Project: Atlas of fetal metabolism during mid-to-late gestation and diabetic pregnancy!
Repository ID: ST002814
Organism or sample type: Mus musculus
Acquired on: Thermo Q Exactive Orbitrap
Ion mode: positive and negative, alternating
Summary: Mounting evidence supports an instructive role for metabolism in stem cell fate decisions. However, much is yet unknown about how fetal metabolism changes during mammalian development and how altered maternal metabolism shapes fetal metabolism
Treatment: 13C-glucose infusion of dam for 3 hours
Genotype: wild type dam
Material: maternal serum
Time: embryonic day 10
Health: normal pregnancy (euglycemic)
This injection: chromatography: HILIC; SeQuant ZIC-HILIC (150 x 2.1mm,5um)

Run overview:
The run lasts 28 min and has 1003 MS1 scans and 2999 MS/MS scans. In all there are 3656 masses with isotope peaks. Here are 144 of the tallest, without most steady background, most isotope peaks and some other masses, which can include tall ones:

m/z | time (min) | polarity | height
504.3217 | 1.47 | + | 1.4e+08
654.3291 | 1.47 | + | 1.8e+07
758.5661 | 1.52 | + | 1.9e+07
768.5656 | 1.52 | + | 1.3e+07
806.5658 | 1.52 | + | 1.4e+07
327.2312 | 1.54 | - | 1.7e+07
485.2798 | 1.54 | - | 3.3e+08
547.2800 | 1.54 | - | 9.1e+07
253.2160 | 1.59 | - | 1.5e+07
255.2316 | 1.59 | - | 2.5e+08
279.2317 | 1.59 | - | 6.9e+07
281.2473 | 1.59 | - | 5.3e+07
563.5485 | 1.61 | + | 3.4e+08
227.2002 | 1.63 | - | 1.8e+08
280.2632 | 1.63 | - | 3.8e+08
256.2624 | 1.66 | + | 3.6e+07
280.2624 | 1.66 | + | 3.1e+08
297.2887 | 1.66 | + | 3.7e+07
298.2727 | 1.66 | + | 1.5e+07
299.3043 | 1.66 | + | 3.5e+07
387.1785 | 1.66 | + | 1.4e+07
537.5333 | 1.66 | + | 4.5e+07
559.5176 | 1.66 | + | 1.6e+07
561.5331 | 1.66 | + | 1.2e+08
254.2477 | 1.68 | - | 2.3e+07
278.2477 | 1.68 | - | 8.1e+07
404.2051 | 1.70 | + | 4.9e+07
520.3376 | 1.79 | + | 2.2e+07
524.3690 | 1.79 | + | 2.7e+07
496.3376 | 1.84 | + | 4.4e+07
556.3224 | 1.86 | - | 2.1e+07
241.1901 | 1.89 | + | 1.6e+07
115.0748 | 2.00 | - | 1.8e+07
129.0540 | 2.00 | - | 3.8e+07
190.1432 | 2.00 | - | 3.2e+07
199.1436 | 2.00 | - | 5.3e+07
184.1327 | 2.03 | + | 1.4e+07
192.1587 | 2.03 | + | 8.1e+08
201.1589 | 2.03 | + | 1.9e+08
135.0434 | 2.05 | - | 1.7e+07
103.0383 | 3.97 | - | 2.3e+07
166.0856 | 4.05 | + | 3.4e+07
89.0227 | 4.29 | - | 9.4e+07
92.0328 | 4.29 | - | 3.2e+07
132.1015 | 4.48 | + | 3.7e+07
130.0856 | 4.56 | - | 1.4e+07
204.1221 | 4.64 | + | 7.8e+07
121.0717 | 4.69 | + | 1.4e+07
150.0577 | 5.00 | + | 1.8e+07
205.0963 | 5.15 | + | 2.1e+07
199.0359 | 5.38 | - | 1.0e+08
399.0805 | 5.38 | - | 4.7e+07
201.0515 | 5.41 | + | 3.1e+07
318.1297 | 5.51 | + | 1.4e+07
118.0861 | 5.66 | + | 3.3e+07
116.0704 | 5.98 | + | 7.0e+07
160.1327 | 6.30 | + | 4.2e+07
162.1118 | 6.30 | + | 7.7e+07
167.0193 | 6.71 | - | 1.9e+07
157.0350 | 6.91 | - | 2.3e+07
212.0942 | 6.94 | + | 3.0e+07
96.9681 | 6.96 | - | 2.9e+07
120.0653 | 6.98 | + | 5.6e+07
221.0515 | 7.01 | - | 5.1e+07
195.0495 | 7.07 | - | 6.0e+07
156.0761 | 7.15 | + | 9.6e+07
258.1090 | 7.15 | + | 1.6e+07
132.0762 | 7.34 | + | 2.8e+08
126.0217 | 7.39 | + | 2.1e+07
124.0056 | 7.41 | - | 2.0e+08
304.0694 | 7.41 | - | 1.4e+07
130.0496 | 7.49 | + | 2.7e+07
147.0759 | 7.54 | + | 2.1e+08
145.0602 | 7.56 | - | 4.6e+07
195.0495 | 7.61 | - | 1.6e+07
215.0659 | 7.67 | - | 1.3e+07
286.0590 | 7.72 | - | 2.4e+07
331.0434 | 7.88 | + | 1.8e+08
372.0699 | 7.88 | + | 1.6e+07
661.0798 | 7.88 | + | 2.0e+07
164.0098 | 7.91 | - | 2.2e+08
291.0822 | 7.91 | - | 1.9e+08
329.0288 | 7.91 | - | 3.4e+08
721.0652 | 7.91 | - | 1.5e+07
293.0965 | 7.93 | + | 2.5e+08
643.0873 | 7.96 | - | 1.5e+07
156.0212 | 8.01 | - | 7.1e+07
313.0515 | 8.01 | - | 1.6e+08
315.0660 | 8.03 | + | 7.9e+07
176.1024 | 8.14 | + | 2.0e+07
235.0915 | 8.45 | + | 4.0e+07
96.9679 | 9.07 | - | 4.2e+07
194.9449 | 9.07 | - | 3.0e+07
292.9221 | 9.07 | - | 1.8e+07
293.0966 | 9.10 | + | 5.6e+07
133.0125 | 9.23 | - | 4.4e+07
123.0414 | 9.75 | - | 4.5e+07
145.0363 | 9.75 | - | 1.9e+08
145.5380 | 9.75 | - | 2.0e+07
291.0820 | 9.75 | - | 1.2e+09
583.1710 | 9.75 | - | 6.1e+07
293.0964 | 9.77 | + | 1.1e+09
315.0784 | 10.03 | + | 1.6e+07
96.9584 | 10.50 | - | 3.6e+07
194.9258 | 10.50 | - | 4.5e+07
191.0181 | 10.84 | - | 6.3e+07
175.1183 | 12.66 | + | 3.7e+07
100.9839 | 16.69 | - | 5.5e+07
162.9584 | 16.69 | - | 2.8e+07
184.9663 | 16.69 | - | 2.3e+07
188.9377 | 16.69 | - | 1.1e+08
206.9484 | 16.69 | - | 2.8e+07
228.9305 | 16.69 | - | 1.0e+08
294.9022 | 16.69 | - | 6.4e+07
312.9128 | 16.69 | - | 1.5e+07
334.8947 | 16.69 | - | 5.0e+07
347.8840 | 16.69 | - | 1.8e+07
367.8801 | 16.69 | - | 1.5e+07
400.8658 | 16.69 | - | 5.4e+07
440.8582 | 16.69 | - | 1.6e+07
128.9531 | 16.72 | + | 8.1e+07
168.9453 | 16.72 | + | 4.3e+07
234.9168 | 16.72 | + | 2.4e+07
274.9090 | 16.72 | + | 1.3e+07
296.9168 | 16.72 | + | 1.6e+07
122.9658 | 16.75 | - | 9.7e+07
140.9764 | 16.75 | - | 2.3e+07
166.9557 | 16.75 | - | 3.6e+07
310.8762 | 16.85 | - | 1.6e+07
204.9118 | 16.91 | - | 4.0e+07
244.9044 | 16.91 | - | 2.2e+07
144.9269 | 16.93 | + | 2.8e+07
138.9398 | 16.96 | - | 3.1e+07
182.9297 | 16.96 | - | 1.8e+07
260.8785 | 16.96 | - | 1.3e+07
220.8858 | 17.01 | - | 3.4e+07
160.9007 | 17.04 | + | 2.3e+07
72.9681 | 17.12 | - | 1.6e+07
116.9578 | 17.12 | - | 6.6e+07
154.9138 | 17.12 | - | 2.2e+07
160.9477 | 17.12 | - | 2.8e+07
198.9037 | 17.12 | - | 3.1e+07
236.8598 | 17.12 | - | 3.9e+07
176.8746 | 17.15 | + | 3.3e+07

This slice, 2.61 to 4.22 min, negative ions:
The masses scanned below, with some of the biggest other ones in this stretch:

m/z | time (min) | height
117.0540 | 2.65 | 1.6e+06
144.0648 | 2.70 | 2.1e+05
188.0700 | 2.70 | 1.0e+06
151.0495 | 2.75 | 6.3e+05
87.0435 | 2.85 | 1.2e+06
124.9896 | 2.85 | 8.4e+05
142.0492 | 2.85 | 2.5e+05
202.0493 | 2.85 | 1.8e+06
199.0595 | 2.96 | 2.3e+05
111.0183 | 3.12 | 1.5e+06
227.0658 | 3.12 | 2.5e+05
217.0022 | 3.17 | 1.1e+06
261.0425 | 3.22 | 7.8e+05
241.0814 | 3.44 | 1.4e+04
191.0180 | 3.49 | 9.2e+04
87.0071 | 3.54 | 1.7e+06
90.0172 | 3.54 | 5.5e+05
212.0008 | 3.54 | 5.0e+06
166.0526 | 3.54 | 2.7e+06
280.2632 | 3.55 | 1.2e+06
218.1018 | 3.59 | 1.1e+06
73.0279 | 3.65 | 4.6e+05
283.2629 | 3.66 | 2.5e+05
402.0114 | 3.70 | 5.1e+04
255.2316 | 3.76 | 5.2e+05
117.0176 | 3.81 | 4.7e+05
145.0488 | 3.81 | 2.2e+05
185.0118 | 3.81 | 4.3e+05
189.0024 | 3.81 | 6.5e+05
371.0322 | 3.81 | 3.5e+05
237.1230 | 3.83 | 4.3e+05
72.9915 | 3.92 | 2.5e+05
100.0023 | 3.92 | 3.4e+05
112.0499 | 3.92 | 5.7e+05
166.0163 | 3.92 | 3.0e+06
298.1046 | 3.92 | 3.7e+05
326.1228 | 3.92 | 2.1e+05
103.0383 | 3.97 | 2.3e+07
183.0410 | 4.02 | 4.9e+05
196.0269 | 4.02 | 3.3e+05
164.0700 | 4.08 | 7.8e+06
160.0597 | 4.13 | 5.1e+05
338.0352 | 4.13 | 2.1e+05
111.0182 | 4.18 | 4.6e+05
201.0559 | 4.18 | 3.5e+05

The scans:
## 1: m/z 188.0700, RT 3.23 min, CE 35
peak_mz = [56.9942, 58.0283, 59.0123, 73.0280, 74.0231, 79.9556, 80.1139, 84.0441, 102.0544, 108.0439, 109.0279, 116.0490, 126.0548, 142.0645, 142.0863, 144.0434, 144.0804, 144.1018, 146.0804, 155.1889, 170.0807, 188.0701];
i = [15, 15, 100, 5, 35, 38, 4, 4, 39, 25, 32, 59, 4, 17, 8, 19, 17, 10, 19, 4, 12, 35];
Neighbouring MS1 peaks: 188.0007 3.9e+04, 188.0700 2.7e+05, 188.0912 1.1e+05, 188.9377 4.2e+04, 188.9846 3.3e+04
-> Losses from the precursor: CO2 to 144.0804, CH2O2 to 142.0645.

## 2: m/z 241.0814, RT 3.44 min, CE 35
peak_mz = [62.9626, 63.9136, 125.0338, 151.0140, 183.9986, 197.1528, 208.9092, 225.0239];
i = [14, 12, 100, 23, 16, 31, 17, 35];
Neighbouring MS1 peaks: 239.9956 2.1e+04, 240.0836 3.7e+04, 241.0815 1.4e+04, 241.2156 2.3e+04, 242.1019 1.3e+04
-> Tentative composition C10H13N2O5-. A better scan would help confirm this. The spectrum may be mixed.

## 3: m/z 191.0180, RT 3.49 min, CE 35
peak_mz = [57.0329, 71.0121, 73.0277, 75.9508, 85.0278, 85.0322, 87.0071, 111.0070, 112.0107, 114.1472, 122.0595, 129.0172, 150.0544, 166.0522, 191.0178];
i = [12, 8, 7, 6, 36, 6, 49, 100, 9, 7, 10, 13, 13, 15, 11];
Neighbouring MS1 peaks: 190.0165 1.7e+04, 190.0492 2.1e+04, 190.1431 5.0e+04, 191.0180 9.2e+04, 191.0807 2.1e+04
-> Tentative composition C6H7O7-. A better scan would help confirm this. Some main peaks are unassigned, so the spectrum may be mixed.

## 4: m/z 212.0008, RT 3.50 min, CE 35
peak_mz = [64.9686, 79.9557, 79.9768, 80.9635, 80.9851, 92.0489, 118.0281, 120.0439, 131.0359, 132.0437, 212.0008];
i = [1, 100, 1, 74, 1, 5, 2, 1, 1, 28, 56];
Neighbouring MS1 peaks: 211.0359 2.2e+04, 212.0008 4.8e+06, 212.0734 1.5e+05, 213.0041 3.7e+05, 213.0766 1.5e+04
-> The ion is C8H6NO4S-. A better scan would help confirm this. Some main peaks are unassigned, so the spectrum may be mixed.

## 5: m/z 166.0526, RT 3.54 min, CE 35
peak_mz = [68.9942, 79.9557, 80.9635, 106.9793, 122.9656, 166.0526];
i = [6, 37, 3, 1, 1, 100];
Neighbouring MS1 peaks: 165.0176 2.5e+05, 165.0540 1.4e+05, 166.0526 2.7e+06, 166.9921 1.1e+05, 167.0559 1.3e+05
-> Likely inorganic or metal-containing ion. A better scan would help confirm this.

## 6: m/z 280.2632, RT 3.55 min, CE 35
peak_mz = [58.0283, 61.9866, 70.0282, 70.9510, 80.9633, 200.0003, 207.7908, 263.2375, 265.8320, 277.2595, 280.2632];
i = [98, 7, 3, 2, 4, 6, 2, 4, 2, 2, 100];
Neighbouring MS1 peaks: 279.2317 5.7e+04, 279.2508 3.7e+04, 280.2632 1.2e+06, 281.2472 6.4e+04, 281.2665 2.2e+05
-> The ion is C18H34NO-.

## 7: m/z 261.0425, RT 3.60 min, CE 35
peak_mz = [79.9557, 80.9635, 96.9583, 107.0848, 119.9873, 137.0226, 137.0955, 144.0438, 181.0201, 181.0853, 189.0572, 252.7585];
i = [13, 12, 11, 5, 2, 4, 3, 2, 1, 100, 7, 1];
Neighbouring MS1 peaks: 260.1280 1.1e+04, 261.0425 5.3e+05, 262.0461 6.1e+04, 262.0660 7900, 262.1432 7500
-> Tentative composition C10H13O6S-.

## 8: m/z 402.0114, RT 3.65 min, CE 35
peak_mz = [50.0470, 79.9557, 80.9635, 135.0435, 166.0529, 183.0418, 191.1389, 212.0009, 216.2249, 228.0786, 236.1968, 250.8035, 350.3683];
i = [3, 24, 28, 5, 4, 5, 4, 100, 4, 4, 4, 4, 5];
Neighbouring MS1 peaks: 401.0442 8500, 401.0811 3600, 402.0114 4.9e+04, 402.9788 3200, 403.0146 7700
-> Tentative formulas, best first: C14H17BrN3O4S- 0.13.

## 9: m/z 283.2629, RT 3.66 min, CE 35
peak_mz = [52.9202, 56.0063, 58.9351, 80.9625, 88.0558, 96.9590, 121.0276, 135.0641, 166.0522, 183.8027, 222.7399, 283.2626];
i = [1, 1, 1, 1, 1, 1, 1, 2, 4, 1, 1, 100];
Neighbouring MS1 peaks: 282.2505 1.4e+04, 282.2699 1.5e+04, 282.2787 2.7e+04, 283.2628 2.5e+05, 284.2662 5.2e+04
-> Tentative composition C18H35O2-.

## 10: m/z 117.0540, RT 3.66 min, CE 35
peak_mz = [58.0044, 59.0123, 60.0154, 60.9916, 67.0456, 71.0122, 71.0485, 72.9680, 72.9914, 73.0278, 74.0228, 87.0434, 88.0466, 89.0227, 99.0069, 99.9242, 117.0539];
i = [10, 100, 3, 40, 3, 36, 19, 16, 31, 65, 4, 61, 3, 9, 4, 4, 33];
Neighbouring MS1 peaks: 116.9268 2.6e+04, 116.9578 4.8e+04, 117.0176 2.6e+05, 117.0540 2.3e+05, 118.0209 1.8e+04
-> Losses from the precursor: CH2O to 87.0434, C2H6O to 71.0122, C4H8 to 60.9916. The spectrum may be mixed.

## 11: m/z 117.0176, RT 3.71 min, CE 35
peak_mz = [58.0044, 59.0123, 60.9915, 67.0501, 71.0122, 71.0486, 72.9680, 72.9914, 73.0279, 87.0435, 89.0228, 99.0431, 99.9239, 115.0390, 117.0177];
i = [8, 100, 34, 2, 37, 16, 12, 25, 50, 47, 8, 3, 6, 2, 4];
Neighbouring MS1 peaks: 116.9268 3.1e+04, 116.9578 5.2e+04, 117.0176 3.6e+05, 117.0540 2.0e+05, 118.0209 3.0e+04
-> Losses from the precursor: CO2 to 73.0279, CH2O2 to 71.0122.

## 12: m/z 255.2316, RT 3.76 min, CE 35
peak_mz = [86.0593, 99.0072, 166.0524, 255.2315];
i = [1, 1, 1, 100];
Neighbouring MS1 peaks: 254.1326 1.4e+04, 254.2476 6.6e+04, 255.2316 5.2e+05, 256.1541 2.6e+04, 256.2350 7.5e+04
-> The ion is C16H31O2-.

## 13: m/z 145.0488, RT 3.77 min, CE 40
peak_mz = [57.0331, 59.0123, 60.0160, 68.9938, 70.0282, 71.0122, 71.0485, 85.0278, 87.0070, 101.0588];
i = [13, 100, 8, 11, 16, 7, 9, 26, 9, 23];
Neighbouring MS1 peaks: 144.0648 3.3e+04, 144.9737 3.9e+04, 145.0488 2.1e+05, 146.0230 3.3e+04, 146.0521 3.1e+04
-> Losses from the precursor: CO2 to 101.0588, C2H4O2 to 85.0278.

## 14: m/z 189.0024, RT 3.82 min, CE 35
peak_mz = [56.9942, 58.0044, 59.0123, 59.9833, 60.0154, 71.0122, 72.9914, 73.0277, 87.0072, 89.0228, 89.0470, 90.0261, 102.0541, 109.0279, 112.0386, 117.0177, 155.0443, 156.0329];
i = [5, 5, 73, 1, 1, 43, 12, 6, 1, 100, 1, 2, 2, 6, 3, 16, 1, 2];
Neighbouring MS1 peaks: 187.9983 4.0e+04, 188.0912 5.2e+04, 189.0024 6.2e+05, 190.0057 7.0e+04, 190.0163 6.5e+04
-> Tentative composition C6H5O7-. A better scan would help confirm this. Some main peaks are unassigned, so the spectrum may be mixed.

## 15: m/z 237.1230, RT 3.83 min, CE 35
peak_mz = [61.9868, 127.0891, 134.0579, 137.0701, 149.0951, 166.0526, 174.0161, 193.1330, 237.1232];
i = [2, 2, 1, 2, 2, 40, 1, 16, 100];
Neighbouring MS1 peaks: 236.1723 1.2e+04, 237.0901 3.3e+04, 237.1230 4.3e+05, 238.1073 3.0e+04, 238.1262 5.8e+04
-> Tentative composition C12H17N2O3-. A better scan would help confirm this.

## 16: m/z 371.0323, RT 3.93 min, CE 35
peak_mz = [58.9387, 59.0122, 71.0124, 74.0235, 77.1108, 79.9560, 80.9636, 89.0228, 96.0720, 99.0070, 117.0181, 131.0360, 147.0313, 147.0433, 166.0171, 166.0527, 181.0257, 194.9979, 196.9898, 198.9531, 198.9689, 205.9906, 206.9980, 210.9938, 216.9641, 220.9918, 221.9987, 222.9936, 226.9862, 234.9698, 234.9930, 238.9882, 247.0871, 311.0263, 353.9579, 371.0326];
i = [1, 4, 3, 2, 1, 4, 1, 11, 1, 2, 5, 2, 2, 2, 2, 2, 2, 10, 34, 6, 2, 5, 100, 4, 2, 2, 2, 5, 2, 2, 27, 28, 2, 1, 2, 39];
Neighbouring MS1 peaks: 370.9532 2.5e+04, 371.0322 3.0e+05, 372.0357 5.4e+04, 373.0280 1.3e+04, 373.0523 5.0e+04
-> Likely formula C17H12N2O6S ([M-H]-, ion C17H11N2O6S-).

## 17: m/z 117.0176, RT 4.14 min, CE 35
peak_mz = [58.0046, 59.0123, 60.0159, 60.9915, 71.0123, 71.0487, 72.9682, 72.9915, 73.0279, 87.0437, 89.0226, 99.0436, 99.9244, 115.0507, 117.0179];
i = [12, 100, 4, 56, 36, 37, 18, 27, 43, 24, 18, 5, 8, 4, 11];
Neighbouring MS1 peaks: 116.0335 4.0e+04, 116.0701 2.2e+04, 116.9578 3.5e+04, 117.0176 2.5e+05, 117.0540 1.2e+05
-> Losses from the precursor: CO to 89.0226, CO2 to 73.0279, CH2O2 to 71.0123.

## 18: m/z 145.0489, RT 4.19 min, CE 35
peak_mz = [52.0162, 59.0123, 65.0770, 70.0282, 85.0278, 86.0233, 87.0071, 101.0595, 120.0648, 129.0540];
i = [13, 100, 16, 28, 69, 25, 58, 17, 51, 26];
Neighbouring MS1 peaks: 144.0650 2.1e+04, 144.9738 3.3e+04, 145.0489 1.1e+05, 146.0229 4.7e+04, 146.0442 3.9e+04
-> Losses from the precursor: CO2 to 101.0595, C2H4O2 to 85.0278.

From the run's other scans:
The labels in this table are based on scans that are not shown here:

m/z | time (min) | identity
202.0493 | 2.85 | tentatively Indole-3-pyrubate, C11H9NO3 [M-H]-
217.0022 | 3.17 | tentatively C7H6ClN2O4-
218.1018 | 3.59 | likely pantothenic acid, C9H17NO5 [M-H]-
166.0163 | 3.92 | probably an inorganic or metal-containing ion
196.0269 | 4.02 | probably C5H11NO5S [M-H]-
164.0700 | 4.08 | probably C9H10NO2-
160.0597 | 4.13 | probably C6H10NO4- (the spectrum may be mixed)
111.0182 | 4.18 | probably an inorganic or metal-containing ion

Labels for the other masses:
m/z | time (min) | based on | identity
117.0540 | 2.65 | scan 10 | unknown
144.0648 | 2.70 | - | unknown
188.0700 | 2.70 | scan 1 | unknown
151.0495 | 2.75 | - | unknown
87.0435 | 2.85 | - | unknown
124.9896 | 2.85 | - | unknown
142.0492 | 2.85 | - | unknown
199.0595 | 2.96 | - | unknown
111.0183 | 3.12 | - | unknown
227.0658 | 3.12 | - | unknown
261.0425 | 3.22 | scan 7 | tentatively C10H13O6S-
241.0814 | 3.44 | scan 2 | tentatively C10H13N2O5- (the spectrum may be mixed)
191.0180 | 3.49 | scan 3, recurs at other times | tentatively C6H7O7- (the spectrum may be mixed) (perhaps background, or a peak's tail)
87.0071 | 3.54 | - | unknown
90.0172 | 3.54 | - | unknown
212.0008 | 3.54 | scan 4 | probably C8H6NO4S- (the spectrum may be mixed)
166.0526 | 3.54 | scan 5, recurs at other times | probably an inorganic or metal-containing ion (perhaps background, or a peak's tail)
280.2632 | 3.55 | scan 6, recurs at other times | probably C18H34NO- (perhaps background, or a peak's tail)
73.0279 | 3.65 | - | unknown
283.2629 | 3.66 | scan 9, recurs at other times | tentatively C18H35O2- (perhaps background, or a peak's tail)
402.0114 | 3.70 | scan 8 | unknown
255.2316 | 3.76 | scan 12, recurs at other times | probably C16H31O2- (perhaps background, or a peak's tail)
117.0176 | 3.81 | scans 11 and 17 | unknown
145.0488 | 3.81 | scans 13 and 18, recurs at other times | unknown (perhaps background, or a peak's tail)
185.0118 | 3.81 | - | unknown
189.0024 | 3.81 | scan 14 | tentatively C6H5O7- (the spectrum may be mixed)
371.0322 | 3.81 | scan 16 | probably C17H12N2O6S [M-H]-
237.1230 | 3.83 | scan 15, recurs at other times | tentatively C12H17N2O3- (perhaps background, or a peak's tail)
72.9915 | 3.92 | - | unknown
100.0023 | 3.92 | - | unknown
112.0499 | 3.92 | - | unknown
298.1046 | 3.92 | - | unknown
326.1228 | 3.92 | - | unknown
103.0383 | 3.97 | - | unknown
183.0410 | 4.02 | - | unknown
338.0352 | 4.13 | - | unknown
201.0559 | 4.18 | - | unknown